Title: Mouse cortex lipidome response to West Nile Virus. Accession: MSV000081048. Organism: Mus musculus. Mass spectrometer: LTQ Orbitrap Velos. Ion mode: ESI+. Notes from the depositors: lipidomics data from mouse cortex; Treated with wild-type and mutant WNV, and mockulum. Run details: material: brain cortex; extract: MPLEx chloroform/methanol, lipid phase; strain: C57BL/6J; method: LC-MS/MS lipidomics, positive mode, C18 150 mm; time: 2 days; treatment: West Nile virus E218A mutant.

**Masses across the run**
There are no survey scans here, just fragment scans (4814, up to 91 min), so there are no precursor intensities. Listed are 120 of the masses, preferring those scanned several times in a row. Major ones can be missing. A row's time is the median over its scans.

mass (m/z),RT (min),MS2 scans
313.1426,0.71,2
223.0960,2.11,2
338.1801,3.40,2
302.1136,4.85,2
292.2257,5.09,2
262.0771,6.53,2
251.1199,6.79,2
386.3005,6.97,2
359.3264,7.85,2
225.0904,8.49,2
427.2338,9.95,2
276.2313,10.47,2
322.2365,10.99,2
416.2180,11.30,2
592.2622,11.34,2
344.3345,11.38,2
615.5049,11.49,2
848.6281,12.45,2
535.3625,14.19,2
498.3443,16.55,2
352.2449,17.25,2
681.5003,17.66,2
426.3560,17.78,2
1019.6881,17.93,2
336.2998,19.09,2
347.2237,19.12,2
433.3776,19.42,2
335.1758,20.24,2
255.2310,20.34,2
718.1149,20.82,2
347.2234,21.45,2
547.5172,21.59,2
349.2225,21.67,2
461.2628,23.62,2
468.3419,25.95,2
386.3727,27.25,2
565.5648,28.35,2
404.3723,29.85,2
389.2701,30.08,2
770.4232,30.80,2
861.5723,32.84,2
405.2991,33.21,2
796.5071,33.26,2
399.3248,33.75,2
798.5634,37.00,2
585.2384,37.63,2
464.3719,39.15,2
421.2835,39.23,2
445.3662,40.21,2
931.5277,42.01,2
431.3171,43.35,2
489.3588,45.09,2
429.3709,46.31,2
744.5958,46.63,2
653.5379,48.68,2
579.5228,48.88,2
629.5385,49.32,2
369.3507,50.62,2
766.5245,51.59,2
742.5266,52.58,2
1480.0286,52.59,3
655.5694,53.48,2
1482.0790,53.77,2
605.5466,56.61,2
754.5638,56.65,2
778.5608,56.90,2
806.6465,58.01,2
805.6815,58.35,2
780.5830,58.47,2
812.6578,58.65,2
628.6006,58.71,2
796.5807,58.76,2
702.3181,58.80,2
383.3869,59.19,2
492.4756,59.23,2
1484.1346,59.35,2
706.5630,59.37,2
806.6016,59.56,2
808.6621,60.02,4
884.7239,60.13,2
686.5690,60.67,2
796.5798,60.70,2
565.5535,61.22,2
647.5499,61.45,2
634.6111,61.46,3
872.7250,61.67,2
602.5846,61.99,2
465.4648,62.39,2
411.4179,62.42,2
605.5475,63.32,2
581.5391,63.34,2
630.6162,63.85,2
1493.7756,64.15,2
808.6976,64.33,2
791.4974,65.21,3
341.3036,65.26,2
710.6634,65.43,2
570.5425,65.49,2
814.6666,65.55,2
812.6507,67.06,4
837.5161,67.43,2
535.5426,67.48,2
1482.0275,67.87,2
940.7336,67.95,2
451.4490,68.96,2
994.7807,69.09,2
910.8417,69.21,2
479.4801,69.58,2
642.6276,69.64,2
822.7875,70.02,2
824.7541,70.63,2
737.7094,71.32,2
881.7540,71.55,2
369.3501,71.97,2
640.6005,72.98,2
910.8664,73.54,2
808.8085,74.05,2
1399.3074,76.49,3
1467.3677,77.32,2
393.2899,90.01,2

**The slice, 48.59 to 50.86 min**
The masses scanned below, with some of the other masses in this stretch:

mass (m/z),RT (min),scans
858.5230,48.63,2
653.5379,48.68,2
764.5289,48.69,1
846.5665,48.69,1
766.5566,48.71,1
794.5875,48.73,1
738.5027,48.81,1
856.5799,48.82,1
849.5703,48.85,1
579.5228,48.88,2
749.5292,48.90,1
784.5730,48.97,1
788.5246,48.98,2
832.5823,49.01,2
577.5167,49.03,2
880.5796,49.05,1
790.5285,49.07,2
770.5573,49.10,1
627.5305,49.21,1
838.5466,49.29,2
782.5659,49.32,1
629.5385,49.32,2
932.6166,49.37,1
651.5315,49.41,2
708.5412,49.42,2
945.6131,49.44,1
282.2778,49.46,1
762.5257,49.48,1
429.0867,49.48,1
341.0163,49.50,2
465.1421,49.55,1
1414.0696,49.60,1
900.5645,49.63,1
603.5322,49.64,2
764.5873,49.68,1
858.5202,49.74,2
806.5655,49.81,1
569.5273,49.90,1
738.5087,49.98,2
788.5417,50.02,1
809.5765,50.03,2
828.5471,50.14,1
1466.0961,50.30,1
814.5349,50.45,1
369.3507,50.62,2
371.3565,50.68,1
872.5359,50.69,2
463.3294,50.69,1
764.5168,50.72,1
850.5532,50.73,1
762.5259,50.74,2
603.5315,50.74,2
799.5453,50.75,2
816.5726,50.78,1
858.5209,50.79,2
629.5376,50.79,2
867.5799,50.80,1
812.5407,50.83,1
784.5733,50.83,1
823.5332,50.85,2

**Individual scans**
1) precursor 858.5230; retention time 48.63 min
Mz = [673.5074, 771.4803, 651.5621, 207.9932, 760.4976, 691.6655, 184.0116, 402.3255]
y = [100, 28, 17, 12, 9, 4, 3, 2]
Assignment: Tentatively the lipid PS 40:6 (C46H78NO10P, [M+Na]+). This ion alone may not settle the call.

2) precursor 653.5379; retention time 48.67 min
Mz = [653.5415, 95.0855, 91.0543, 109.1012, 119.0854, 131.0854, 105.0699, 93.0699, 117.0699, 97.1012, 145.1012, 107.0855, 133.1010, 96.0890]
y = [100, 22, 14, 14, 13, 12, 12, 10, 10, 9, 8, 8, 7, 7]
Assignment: Fragments with one fitting formula: 145.1012 C11H13+, 133.1010 C10H13+, 131.0854 C10H11+, 119.0854 C9H11+, 117.0699 C9H9+, 109.1012 C8H13+, 107.0855 C8H11+, 105.0699 C8H9+, 97.1012 C7H13+, 95.0855 C7H11+, 93.0699 C7H9+, 91.0543 C7H7+. Often a marker: 91.0543 (benzyl or tropylium); isomers are possible. Formula: undetermined. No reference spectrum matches.

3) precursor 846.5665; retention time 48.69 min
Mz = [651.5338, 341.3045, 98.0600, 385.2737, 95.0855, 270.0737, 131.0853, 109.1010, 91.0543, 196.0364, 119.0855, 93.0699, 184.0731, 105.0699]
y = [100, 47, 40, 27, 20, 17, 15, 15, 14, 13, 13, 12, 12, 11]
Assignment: Fragments with one fitting formula: 131.0853 C10H11+, 119.0855 C9H11+, 109.1010 C8H13+, 105.0699 C8H9+, 98.0600 C5H8NO+, 95.0855 C7H11+, 93.0699 C7H9+, 91.0543 C7H7+. Formula: undetermined. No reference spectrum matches.

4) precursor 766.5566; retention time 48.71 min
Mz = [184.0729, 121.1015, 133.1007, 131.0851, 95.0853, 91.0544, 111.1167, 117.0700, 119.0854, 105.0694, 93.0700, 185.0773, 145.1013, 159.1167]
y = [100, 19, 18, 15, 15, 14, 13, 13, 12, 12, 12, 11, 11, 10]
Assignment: Tentative composition C40H81NO10P+. This scan alone may not settle the call.
Fragment ions: m/z 91.0544 C7H7+; m/z 93.0700 C7H9+; m/z 95.0853 C7H11+; m/z 105.0694 C8H9+; m/z 111.1167 C8H15+; m/z 117.0700 C9H9+; m/z 119.0854 C9H11+; m/z 121.1015 C9H13+; m/z 131.0851 C10H11+; m/z 133.1007 C10H13+; m/z 145.1013 C11H13+; m/z 159.1167 C12H15+; m/z 184.0729 C5H15NO4P+

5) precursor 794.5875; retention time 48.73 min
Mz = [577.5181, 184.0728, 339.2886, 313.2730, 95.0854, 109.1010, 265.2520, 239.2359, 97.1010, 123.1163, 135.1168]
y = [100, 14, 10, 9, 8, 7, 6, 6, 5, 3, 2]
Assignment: Fragments with one fitting formula: 109.1010 C8H13+, 95.0854 C7H11+. Formula: undetermined. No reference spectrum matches.

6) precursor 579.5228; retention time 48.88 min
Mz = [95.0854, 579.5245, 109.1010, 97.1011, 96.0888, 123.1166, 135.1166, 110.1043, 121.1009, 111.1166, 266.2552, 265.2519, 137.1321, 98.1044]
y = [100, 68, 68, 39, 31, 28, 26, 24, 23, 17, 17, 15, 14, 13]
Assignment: Fragments with one fitting formula: 137.1321 C10H17+, 135.1166 C10H15+, 123.1166 C9H15+, 121.1009 C9H13+, 111.1166 C8H15+, 109.1010 C8H13+, 97.1011 C7H13+, 95.0854 C7H11+. Formula candidates: C39H67N2O+, score 0.09. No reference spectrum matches.

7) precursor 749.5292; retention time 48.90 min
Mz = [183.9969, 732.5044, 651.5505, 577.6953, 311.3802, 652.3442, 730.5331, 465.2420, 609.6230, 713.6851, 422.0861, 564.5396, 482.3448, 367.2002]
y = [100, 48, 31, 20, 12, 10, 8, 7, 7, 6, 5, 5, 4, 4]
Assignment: Tentative composition C40H78O10P+. This scan alone may not settle the call. Some main peaks are unassigned, so the spectrum may be mixed.

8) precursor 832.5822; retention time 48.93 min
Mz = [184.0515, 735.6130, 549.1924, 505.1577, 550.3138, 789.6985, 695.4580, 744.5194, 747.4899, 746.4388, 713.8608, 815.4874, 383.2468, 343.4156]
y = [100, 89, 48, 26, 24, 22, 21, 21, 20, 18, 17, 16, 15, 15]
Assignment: Tentatively the lipid PC 40:7 (C48H82NO8P, [M+H]+).

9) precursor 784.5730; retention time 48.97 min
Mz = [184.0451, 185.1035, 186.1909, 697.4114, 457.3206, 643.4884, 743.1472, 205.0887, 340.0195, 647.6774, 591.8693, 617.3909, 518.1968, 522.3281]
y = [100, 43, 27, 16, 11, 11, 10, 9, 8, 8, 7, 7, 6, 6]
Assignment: Tentative composition C44H81NO8P+. What was isolated is the M+2 isotope of that ion.

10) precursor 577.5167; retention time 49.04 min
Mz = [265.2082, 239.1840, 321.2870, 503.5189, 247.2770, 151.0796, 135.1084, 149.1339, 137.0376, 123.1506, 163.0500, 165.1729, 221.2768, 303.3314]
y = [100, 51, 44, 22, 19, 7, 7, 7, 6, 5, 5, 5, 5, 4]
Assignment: Tentative composition C37H69O4+.

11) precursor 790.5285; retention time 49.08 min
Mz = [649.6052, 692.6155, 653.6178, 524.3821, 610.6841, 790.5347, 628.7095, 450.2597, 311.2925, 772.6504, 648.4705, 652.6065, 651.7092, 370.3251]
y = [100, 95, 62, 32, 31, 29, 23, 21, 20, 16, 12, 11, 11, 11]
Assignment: Tentative composition C43H78NNaO8P+. This ion alone may not settle the call. Some main peaks are unassigned, so the spectrum may be mixed.

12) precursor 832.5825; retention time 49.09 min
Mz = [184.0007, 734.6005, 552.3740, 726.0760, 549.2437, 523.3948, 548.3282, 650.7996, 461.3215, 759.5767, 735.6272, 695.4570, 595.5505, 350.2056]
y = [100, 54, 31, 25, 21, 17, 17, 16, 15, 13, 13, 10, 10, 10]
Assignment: Tentatively the lipid PC 40:7 (C48H82NO8P, [M+H]+). This scan alone may not settle the call.
Fragment ions: m/z 184.0007 C3H7NO6P+; m/z 548.3282 C31H49O6P+•; m/z 552.3740 C35H53O3P+•; m/z 734.6005 C45H83O5P+•

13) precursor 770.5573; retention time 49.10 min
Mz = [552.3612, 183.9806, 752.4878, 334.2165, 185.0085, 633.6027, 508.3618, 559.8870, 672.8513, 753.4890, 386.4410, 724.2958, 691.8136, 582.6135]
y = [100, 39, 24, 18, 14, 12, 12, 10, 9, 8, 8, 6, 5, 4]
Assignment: Tentative composition C43H79NO8P+. What was isolated is the M+2 isotope of that ion.

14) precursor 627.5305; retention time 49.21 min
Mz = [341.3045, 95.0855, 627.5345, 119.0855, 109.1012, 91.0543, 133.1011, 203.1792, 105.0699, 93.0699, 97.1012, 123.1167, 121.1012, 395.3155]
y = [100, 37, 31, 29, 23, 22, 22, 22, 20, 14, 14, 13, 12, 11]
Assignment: Tentative composition C41H71O4+.
Fragment ions: m/z 91.0543 C7H7+; m/z 93.0699 C7H9+; m/z 95.0855 C7H11+; m/z 97.1012 C7H13+; m/z 105.0699 C8H9+; m/z 109.1012 C8H13+; m/z 119.0855 C9H11+; m/z 121.1012 C9H13+; m/z 123.1167 C9H15+; m/z 133.1011 C10H13+; m/z 203.1792 C15H23+; m/z 341.3045 C21H41O3+; m/z 395.3155 C24H43O4+; m/z 627.5345 C41H71O4+ precursor

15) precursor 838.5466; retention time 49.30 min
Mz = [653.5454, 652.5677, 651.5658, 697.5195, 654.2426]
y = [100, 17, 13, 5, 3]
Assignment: The ion is C46H79NO10P+. What was isolated is the M+2 isotope of that ion.

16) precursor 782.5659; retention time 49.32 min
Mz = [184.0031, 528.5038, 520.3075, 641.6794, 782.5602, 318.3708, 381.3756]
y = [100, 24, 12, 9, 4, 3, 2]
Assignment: Likely formula C44H80NO8P ([M+H]+, ion C44H81NO8P+). Likely class: Glycerophospholipids.

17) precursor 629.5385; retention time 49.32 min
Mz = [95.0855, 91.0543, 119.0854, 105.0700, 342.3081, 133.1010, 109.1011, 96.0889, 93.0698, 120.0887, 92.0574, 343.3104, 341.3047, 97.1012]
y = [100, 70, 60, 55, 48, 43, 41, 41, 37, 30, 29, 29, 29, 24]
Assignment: Tentative composition C41H71O4+.

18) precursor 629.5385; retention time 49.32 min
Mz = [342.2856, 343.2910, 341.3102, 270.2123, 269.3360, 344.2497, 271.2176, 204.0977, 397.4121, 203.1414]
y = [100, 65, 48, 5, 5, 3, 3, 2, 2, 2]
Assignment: Tentative composition C41H71O4+. What was isolated is the M+2 isotope of that ion.

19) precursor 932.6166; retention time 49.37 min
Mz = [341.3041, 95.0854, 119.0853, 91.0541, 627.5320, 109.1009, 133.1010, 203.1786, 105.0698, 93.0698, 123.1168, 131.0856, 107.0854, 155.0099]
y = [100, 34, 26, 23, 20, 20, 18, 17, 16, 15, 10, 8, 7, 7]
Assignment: Fragments with one fitting formula: 133.1010 C10H13+, 131.0856 C10H11+, 123.1168 C9H15+, 119.0853 C9H11+, 109.1009 C8H13+, 107.0854 C8H11+, 105.0698 C8H9+, 95.0854 C7H11+, 93.0698 C7H9+, 91.0541 C7H7+. Often a marker: 91.0541 (benzyl or tropylium); isomers are possible. Formula: undetermined. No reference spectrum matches.

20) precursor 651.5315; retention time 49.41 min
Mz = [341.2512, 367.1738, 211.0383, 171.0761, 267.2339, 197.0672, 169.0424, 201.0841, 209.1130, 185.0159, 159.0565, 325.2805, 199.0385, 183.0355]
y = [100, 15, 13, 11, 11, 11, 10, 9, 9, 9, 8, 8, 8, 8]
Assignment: The ion is C43H71O4+. This scan alone may not settle the call. Some main peaks are unassigned, so the spectrum may be mixed.

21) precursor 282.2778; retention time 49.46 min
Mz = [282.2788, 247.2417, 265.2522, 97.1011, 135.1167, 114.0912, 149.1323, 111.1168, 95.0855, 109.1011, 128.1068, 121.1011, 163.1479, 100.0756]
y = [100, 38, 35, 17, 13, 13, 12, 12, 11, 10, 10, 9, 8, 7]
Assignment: Tentatively the lipid FA 18:1 amide (C18H35NO, [M+H]+).
Fragment ions: m/z 95.0855 C7H11+; m/z 97.1011 C7H13+; m/z 100.0756 C5H10NO+; m/z 109.1011 C8H13+; m/z 111.1168 C8H15+; m/z 114.0912 C6H12NO+; m/z 121.1011 C9H13+; m/z 128.1068 C7H14NO+; m/z 135.1167 C10H15+; m/z 149.1323 C11H17+; m/z 247.2417 C18H31+ loss of H2O + NH3; m/z 265.2522 C18H33O+ loss of NH3; m/z 282.2788 C18H36NO+ precursor

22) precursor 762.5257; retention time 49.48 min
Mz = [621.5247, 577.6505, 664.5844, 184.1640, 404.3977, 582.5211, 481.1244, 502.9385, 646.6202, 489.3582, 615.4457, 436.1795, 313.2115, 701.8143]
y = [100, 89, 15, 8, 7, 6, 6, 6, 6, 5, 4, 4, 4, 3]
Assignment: The ion is C40H77NO10P+. This scan alone may not settle the call.

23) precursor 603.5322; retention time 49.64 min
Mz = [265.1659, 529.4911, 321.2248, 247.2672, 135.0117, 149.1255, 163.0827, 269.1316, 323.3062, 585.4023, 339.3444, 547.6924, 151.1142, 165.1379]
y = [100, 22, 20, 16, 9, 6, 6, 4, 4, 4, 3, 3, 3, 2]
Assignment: The ion is C39H71O4+. This scan alone may not settle the call. Some main peaks are unassigned, so the spectrum may be mixed.

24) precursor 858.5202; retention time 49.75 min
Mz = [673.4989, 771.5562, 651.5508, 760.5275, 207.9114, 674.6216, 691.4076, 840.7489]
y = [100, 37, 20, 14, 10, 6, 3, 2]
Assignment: Tentative composition C46H78NNaO10P+. This ion alone may not settle the call.

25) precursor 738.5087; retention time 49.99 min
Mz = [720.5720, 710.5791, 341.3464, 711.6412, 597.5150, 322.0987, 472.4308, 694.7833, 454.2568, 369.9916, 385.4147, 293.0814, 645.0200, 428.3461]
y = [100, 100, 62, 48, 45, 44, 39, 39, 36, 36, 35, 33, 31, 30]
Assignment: The ion is C41H73NO8P+. This scan alone may not settle the call.

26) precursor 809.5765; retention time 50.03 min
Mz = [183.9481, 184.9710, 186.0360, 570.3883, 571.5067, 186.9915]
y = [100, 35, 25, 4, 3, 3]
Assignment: Tentative composition C45H82N2O8P+. Some main peaks are unassigned, so the spectrum may be mixed.

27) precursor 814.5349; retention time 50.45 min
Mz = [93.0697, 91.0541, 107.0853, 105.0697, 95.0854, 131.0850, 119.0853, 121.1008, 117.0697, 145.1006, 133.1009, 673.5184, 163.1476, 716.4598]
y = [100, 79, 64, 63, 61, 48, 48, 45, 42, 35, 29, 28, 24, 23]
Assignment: The ion is C47H77NO8P+. Likely class: Glycerophospholipids.
Fragment ions: m/z 91.0541 C7H7+; m/z 93.0697 C7H9+; m/z 95.0854 C7H11+; m/z 105.0697 C8H9+; m/z 107.0853 C8H11+; m/z 117.0697 C9H9+; m/z 119.0853 C9H11+; m/z 121.1008 C9H13+; m/z 131.0850 C10H11+; m/z 133.1009 C10H13+; m/z 145.1006 C11H13+; m/z 163.1476 C12H19+; m/z 673.5184 C45H69O4+

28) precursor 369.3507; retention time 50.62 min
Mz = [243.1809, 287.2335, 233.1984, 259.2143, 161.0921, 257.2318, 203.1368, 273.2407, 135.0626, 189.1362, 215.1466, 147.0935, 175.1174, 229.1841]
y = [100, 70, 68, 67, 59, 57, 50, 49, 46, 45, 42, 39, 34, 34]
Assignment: The ion is C27H45+. This scan alone may not settle the call. Some main peaks are unassigned, so the spectrum may be mixed.

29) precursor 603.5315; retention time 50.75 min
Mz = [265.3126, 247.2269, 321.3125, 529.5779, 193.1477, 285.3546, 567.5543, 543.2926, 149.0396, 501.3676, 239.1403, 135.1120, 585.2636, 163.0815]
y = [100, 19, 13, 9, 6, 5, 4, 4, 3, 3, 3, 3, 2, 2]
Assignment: Tentative composition C39H71O4+.

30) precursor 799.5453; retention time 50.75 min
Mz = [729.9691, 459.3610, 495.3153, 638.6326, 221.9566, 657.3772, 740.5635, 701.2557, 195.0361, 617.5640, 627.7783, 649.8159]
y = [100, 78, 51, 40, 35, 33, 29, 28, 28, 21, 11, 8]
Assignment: Tentative composition C44H80O10P+. This ion alone may not settle the call.

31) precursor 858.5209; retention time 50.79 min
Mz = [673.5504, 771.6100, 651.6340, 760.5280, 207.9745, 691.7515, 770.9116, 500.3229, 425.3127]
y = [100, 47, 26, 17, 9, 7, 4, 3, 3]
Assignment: Likely formula C46H78NO10P ([M+Na]+, ion C46H78NNaO10P+). Likely class: Glycerophospholipids. This scan alone may not settle the call.
Fragment ions: m/z 673.5504 C44H74NaO3+

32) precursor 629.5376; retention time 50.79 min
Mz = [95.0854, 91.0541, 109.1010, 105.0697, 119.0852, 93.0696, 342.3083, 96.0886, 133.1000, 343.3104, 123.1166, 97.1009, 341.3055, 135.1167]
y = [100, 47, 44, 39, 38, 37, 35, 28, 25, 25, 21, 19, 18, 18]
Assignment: Fragments with one fitting formula: 135.1167 C10H15+, 123.1166 C9H15+, 119.0852 C9H11+, 109.1010 C8H13+, 105.0697 C8H9+, 97.1009 C7H13+, 95.0854 C7H11+, 93.0696 C7H9+, 91.0541 C7H7+. Often a marker: 91.0541 (benzyl or tropylium); isomers are possible. Formula: undetermined. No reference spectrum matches.

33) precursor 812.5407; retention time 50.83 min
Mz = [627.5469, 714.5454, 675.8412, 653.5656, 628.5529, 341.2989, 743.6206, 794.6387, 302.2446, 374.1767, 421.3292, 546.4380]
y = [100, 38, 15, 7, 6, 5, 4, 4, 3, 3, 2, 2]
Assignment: Tentative composition C44H79NO10P+.
Fragment ions: m/z 627.5469 C38H76O4P+; m/z 714.5454 C40H77NO7P+ loss of C4H2O3

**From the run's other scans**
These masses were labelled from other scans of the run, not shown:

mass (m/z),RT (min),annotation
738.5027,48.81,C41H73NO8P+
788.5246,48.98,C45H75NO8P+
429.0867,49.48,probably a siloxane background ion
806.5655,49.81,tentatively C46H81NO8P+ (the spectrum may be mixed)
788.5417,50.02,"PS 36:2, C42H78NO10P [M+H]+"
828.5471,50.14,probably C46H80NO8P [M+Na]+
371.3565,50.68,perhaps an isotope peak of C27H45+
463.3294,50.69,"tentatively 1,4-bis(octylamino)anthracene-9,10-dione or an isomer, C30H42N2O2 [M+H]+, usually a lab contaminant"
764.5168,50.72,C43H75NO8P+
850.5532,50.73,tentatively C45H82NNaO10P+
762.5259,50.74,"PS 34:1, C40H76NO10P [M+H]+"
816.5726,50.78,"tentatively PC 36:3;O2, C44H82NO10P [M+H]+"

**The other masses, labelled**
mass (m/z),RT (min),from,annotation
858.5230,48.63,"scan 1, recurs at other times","tentatively PS 40:6, C46H78NO10P [M+Na]+ (perhaps background, or a peak's tail)"
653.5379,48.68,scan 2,unknown
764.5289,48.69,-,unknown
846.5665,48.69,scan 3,unknown
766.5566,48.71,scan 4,tentatively C40H81NO10P+
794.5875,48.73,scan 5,unknown
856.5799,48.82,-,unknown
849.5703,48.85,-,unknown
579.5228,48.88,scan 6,unknown
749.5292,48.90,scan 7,tentatively C40H78O10P+ (the spectrum may be mixed)
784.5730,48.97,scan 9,perhaps an isotope peak of C44H81NO8P+
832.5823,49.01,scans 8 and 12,"tentatively PC 40:7, C48H82NO8P [M+H]+"
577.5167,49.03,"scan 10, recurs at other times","tentatively C37H69O4+ (perhaps background, or a peak's tail)"
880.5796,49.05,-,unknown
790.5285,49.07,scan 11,tentatively C43H78NNaO8P+ (the spectrum may be mixed)
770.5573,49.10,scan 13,perhaps an isotope peak of C43H79NO8P+
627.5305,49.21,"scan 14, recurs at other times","tentatively C41H71O4+ (perhaps background, or a peak's tail)"
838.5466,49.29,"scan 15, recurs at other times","perhaps an isotope peak of C46H79NO10P+ (perhaps background, or a peak's tail)"
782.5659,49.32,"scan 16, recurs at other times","probably C44H80NO8P [M+H]+ (perhaps background, or a peak's tail)"
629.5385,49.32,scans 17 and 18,perhaps an isotope peak of C41H71O4+
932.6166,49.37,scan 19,unknown
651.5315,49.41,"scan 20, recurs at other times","probably C43H71O4+ (the spectrum may be mixed) (perhaps background, or a peak's tail)"
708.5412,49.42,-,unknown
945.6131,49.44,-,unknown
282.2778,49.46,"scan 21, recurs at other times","tentatively FA 18:1 amide, C18H35NO [M+H]+, usually a lab contaminant (perhaps background, or a peak's tail)"
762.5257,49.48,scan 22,probably C40H77NO10P+
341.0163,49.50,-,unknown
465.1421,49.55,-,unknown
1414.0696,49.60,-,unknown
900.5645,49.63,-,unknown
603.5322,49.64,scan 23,probably C39H71O4+ (the spectrum may be mixed)
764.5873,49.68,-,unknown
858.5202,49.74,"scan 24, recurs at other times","tentatively C46H78NNaO10P+ (perhaps background, or a peak's tail)"
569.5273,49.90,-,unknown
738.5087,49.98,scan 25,probably C41H73NO8P+
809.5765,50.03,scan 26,tentatively C45H82N2O8P+ (the spectrum may be mixed)
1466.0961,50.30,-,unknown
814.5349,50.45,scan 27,C47H77NO8P+
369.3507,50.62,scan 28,probably C27H45+ (the spectrum may be mixed)
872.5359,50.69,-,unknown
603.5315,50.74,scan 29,tentatively C39H71O4+
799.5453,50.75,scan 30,tentatively C44H80O10P+
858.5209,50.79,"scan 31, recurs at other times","probably C46H78NO10P [M+Na]+ (perhaps background, or a peak's tail)"
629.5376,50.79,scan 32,unknown
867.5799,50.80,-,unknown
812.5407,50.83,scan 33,tentatively C44H79NO10P+
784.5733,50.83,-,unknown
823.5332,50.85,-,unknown